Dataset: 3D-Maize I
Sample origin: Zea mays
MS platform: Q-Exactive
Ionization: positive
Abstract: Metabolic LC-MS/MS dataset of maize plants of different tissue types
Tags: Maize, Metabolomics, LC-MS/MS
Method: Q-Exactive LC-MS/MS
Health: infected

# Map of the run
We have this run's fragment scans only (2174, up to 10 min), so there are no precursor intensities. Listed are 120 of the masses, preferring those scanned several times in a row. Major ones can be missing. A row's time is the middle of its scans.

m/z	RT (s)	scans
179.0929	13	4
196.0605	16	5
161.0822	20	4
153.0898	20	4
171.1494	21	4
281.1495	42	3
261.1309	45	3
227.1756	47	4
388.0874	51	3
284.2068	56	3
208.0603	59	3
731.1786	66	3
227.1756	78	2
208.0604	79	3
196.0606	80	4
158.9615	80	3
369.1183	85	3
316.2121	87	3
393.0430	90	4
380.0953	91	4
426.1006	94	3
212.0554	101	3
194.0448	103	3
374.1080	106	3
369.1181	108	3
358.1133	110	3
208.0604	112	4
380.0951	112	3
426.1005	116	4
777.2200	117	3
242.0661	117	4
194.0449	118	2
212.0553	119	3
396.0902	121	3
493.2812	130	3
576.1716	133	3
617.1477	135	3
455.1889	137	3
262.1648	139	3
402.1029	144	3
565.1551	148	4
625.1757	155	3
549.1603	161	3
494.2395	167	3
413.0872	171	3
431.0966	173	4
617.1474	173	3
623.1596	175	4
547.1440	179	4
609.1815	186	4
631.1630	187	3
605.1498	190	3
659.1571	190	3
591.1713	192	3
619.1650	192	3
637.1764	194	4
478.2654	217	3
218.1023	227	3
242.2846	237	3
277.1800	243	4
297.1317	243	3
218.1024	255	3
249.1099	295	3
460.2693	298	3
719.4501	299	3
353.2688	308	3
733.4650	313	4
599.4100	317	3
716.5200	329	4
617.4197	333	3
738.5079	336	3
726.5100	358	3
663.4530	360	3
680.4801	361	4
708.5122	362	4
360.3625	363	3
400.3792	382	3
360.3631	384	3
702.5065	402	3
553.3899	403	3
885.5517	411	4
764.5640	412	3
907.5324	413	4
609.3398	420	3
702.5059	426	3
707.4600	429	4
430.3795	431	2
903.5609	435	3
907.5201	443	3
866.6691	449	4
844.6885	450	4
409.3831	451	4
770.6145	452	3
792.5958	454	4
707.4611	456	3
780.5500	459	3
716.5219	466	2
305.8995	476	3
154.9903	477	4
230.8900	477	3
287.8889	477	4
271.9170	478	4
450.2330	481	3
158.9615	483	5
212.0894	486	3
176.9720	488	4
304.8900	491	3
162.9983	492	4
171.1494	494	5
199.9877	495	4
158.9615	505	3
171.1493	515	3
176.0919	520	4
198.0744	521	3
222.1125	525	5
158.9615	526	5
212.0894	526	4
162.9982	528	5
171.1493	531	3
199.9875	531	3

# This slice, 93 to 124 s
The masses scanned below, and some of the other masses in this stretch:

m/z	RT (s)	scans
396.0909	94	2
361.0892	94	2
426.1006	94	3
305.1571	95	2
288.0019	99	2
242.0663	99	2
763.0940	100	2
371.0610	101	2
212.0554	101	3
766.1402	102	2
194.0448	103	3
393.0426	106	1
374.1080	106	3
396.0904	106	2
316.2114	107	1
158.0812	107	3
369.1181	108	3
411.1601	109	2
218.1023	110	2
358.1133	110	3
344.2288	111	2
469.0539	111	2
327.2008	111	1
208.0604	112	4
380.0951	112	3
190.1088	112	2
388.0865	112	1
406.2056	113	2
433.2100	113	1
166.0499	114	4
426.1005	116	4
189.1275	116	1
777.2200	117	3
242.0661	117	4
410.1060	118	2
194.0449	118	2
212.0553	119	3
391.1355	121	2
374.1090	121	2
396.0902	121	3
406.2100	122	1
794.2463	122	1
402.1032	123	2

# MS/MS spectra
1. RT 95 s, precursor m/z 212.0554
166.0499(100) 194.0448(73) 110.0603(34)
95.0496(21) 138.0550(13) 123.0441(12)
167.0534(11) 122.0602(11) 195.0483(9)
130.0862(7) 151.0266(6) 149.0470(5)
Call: [M+H]+ of C9H9NO5, probably DIMBOA, COc1ccc2c(c1)OC(O)C(=O)N2O. Likely class: Benzoxazines.
Candidates for C9H9NO5 [M+H]+, with the chance of each:
- DIMBOA, COc1ccc2c(c1)OC(O)C(=O)N2O (0.79)
- something else (0.21)
Peak assignments:
- 95.0496: C6H7O+ loss of C3H3NO4
- 110.0603: C6H8NO+ loss of C3H2O4
- 122.0602: C7H8NO+ loss of C2H2O4
- 123.0441: C7H7O2+ loss of C2H3NO3
- 138.0550: C7H8NO2+ loss of C2H2O3
- 166.0499: C8H8NO3+ loss of CH2O2
- 194.0448: C9H8NO4+ loss of H2O

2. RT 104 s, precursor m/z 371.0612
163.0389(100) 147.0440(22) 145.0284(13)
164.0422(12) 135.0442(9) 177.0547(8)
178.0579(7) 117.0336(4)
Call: Ion C15H15O11+, likely [M+H]+ of C15H14O11; structure open.
Candidates for C15H14O11 [M+H]+, with the chance of each:
- 2-O-Caffeoylhydroxycitric acid, O=C(O)CC(O)(C(=O)O)C(OC(=O)C=Cc1ccc(O)c(O)c1)C(=O)O (0.17)
- something else (0.83)
Peak assignments:
- 117.0336: C8H5O+
- 135.0442: C8H7O2+
- 145.0284: C9H5O2+
- 147.0440: C9H7O2+
- 163.0389: C9H7O3+
- 177.0547: C10H9O3+ loss of C5H6O8

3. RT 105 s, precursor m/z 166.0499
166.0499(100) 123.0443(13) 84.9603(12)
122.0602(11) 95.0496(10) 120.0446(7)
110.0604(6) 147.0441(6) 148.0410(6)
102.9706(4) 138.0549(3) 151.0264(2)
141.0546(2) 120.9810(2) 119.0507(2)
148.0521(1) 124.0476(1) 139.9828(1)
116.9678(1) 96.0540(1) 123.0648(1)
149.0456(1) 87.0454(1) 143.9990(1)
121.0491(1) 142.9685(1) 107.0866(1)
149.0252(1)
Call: The ion is C8H8NO3+. Possibly formed in the source.
Peak assignments:
- 95.0496: C6H7O+ loss of C2HNO2
- 110.0604: C6H8NO+ loss of C2O2
- 120.0446: C7H6NO+ loss of CH2O2
- 122.0602: C7H8NO+ loss of CO2
- 123.0443: C7H7O2+ loss of HNCO
- 138.0549: C7H8NO2+ loss of CO
- 151.0264: C7H5NO3+•
- 166.0499: C8H8NO3+ precursor

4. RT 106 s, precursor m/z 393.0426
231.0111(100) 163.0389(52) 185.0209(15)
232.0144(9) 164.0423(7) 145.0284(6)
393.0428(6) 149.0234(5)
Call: Elutes with scan 2, and together they fit one molecule, C15H14O11, as [M+H]+ there and [M+Na]+ here. [M+Na]+ of C15H14O11; best candidate, uncertain: 2-O-Caffeoylhydroxycitric acid, O=C(O)CC(O)(C(=O)O)C(OC(=O)C=Cc1ccc(O)c(O)c1)C(=O)O.
Candidates for C15H14O11 [M+Na]+, with the chance of each:
- 2-O-Caffeoylhydroxycitric acid, O=C(O)CC(O)(C(=O)O)C(OC(=O)C=Cc1ccc(O)c(O)c1)C(=O)O (0.59)
- something else (0.41)
Peak assignments:
- 145.0284: C9H5O2+
- 149.0234: C8H5O3+
- 163.0389: C9H7O3+
- 185.0209: C9H6NaO3+
- 231.0111: C6H8NaO8+ loss of C9H6O3
- 393.0428: C15H14NaO11+ precursor

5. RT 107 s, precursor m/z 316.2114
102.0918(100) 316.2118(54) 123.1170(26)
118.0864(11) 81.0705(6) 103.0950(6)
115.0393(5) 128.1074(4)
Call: Ion C16H30NO5+, likely [M+H]+ of C16H29NO5; structure open. Likely class: Fatty Acyls.
Candidates for C16H29NO5 [M+H]+, with the chance of each:
- COC(=O)CCC(=O)OCCN1C(C)(C)CC(O)CC1(C)C (0.11)
- CC1(C)CC(OC(=O)CCCC(=O)O)CC(C)(C)N1CCO (in silico) (0.03)
- COC(=O)CCC(=O)OC1CC(C)(C)N(CCO)C(C)(C)C1 (in silico) (0.03)
- something else (0.83)
Peak assignments:
- 81.0705: C6H9+
- 102.0918: C5H12NO+
- 115.0393: C5H7O3+
- 118.0864: C5H12NO2+ loss of C11H18O3
- 123.1170: C9H15+ loss of C7H15NO5
- 128.1074: C7H14NO+ loss of C9H16O4
- 316.2118: C16H30NO5+ precursor

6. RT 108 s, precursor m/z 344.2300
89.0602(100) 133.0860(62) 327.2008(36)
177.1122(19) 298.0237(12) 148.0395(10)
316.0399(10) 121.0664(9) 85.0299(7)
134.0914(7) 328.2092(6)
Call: heptaethylene glycol, OCCOCCOCCOCCOCCOCCOCCO; C14H30O8, [M+NH4]+. No standard was run. Likely class: Organooxygen compounds.
Candidates for C14H30O8 [M+NH4]+, with the chance of each:
- heptaethylene glycol, OCCOCCOCCOCCOCCOCCOCCO (0.94)
- something else (0.06)
Peak assignments:
- 89.0602: C4H9O2+ (*CCOCCO)
- 133.0860: C6H13O3+ (*CCOCCOCCO)
- 177.1122: C8H17O4+ (*CCOCCOCCOCCO)
- 327.2008: C14H31O8+ loss of NH3

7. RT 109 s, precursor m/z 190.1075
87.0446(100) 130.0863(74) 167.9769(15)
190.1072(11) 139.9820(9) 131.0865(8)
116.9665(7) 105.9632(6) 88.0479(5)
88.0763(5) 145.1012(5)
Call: The ion is C8H16NO4+.
Peak assignments:
- 87.0446: C4H7O2+ loss of C4H9NO2
- 88.0763: C4H10NO+ loss of C4H6O3
- 130.0863: C6H12NO2+ loss of C2H4O2
- 190.1072: C8H16NO4+ precursor

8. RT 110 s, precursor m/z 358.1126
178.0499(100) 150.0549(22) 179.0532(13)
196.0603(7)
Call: [M+H]+ of C15H19NO9; probably HMBOA + O-Hex, COc1ccc2c(c1)OC(OC1OC(CO)C(O)C(O)C1O)C(=O)N2 or a near isomer.
Peak assignments:
- 150.0549: C8H8NO2+
- 178.0499: C9H8NO3+ loss of C6H12O6
- 196.0603: C9H10NO4+ loss of C6H10O5

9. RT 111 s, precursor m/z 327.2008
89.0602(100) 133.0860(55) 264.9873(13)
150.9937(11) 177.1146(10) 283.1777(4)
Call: [M+H]+ of C14H30O8, probably heptaethylene glycol, OCCOCCOCCOCCOCCOCCOCCO. Likely class: Organooxygen compounds. This scan alone may not settle the call.
Candidates for C14H30O8 [M+H]+, with the chance of each:
- heptaethylene glycol, OCCOCCOCCOCCOCCOCCOCCO (0.79)
- something else (0.21)
Peak assignments:
- 89.0602: C4H9O2+ (*CCOCCO)
- 133.0860: C6H13O3+ (*CCOCCOCCO)

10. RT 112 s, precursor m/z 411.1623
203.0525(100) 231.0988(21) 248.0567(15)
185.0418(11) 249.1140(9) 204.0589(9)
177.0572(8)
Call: Mass differences fit C6H12O6 to 231.0988. No confident formula. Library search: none.

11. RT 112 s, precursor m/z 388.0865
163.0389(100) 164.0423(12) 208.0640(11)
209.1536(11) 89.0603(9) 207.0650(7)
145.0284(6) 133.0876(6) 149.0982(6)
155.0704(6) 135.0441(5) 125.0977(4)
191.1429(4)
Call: Ion C15H18NO11+, likely [M+NH4]+ of C15H14O11; structure open. This scan alone may not settle the call.
Candidates for C15H14O11 [M+NH4]+, with the chance of each:
- 2-O-Caffeoylhydroxycitric acid, O=C(O)CC(O)(C(=O)O)C(OC(=O)C=Cc1ccc(O)c(O)c1)C(=O)O (0.19)
- something else (0.81)
Peak assignments:
- 89.0603: C4H9O2+
- 135.0441: C8H7O2+
- 145.0284: C9H5O2+
- 155.0704: C8H11O3+
- 163.0389: C9H7O3+
- 207.0650: C11H11O4+ loss of C4H7NO7

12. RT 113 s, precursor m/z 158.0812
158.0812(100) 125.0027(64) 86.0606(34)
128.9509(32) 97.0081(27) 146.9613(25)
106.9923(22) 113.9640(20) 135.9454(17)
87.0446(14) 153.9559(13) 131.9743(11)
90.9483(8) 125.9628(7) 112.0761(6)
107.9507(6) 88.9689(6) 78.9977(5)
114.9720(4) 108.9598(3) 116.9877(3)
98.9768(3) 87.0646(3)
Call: The ion is C7H12NO3+. This ion alone may not settle the call. Much of the strong signal is not assigned to this ion.

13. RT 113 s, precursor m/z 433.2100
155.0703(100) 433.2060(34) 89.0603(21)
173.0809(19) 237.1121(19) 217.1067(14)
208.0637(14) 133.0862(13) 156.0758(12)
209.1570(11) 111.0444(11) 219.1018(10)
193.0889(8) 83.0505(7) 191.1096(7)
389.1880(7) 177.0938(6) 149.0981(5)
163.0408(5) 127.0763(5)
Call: Small ions: 133.0862 C6H13O3+, 111.0444 C6H7O2+, 89.0603 C4H9O2+. No confident formula. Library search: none.

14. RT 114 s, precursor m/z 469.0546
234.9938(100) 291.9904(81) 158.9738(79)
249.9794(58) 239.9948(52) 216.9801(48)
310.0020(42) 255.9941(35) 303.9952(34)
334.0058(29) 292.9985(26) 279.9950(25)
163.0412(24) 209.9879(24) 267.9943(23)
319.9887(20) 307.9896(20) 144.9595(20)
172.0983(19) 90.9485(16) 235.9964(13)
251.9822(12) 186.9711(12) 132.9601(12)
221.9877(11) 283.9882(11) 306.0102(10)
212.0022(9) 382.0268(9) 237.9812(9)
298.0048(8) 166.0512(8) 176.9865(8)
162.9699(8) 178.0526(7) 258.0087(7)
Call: Reads as metal adduct ion.

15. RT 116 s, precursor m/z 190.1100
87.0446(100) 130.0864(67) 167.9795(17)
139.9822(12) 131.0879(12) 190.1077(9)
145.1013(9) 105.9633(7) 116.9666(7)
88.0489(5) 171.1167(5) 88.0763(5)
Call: The ion is C8H16NO4+.
Peak assignments:
- 87.0446: C4H7O2+ loss of C4H9NO2
- 88.0763: C4H10NO+ loss of C4H6O3
- 130.0864: C6H12NO2+ loss of C2H4O2
- 190.1077: C8H16NO4+ precursor

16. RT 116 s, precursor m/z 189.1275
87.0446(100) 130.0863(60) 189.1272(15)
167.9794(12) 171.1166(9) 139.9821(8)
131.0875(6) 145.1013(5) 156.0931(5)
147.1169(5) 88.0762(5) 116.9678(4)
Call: The ion is C13H17O+. This scan alone may not settle the call. Much of the strong signal is not assigned to this ion.

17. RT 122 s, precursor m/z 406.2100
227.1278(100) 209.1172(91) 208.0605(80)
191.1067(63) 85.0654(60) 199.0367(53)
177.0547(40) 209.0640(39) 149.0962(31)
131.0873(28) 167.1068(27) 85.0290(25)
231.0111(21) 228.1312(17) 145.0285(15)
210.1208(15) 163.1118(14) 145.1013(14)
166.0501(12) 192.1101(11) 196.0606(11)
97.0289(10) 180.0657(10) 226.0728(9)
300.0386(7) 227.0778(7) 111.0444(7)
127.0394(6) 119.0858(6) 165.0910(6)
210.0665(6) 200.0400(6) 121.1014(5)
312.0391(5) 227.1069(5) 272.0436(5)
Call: Small ions: 145.1013 C11H13+, 127.0394 C6H7O3+, 121.1014 C9H13+, 119.0858 C9H11+, 111.0444 C6H7O2+, 97.0289 C5H5O2+, 85.0654 C5H9O+, 85.0290 C4H5O2+. No confident formula. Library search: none.

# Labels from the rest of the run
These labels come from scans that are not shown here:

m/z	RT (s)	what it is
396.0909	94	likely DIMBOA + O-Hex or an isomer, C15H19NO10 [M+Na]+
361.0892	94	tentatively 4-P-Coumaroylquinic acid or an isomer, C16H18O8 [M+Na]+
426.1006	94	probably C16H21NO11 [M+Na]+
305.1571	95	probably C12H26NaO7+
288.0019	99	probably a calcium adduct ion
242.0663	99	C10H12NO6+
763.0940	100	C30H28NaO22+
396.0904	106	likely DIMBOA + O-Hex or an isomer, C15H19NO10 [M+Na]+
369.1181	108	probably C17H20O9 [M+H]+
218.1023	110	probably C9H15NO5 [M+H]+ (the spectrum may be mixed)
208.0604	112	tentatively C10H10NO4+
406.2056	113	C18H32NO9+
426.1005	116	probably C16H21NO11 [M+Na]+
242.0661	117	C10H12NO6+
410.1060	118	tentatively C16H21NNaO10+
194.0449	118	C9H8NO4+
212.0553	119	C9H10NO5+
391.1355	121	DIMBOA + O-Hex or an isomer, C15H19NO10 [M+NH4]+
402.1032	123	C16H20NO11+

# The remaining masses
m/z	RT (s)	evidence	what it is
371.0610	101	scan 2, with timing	probably [M+H]+ of the molecule that gives 393.0426 (tentatively 2-O-Caffeoylhydroxycitric acid)
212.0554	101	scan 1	likely DIMBOA, C9H9NO5 [M+H]+
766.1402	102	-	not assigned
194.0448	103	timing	probably [M+H-H2O]+ of the molecule that gives 212.0554 (likely DIMBOA)
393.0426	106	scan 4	tentatively 2-O-Caffeoylhydroxycitric acid, C15H14O11 [M+Na]+
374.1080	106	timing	probably [M+H]+ of the molecule that gives 396.0904 (likely DIMBOA + O-Hex or an isomer)
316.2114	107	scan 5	probably C16H29NO5 [M+H]+
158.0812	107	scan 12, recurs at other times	probably C7H12NO3+ (the spectrum may be mixed) (perhaps background, or a peak's tail)
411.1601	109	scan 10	not assigned
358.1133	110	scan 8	likely HMBOA + O-Hex or an isomer, C15H19NO9 [M+H]+
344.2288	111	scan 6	heptaethylene glycol, C14H30O8 [M+NH4]+, usually a lab contaminant
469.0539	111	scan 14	probably a metal adduct ion
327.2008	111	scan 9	likely heptaethylene glycol, C14H30O8 [M+H]+, usually a lab contaminant
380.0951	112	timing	probably [M+Na]+ of the molecule that gives 358.1133 (likely HMBOA + O-Hex or an isomer)
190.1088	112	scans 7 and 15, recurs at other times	C8H16NO4+ (perhaps background, or a peak's tail)
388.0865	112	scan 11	probably C15H14O11 [M+NH4]+
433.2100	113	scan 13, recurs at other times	not assigned (perhaps background, or a peak's tail)
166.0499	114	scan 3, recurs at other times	C8H8NO3+ (perhaps background, or a peak's tail)
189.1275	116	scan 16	probably C13H17O+ (the spectrum may be mixed)
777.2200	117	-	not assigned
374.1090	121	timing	probably [M+H]+ of the molecule that gives 391.1355 (DIMBOA + O-Hex or an isomer)
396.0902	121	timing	probably [M+Na]+ of the molecule that gives 391.1355 (DIMBOA + O-Hex or an isomer)
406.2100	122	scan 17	not assigned
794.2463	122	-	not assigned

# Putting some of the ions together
- At 101 s, 2 masses probably come from one molecule, likely DIMBOA (C9H9NO5): 212.0554 [M+H]+ and 194.0448 [M+H-H2O]+.
- At 106 s, 2 masses probably come from one molecule, tentatively 2-O-Caffeoylhydroxycitric acid (C15H14O11): 393.0426 [M+Na]+ and 371.0610 [M+H]+.
- At 106 s, 2 masses probably come from one molecule, likely DIMBOA + O-Hex or an isomer (C15H19NO10): 396.0904 [M+Na]+ and 374.1080 [M+H]+.
- At 110 s, 2 masses probably come from one molecule, likely HMBOA + O-Hex or an isomer (C15H19NO9): 358.1133 [M+H]+ and 380.0951 [M+Na]+.
- At 121 s, 3 masses probably come from one molecule, DIMBOA + O-Hex or an isomer (C15H19NO10): 391.1355 [M+NH4]+, 374.1090 [M+H]+ and 396.0902 [M+Na]+.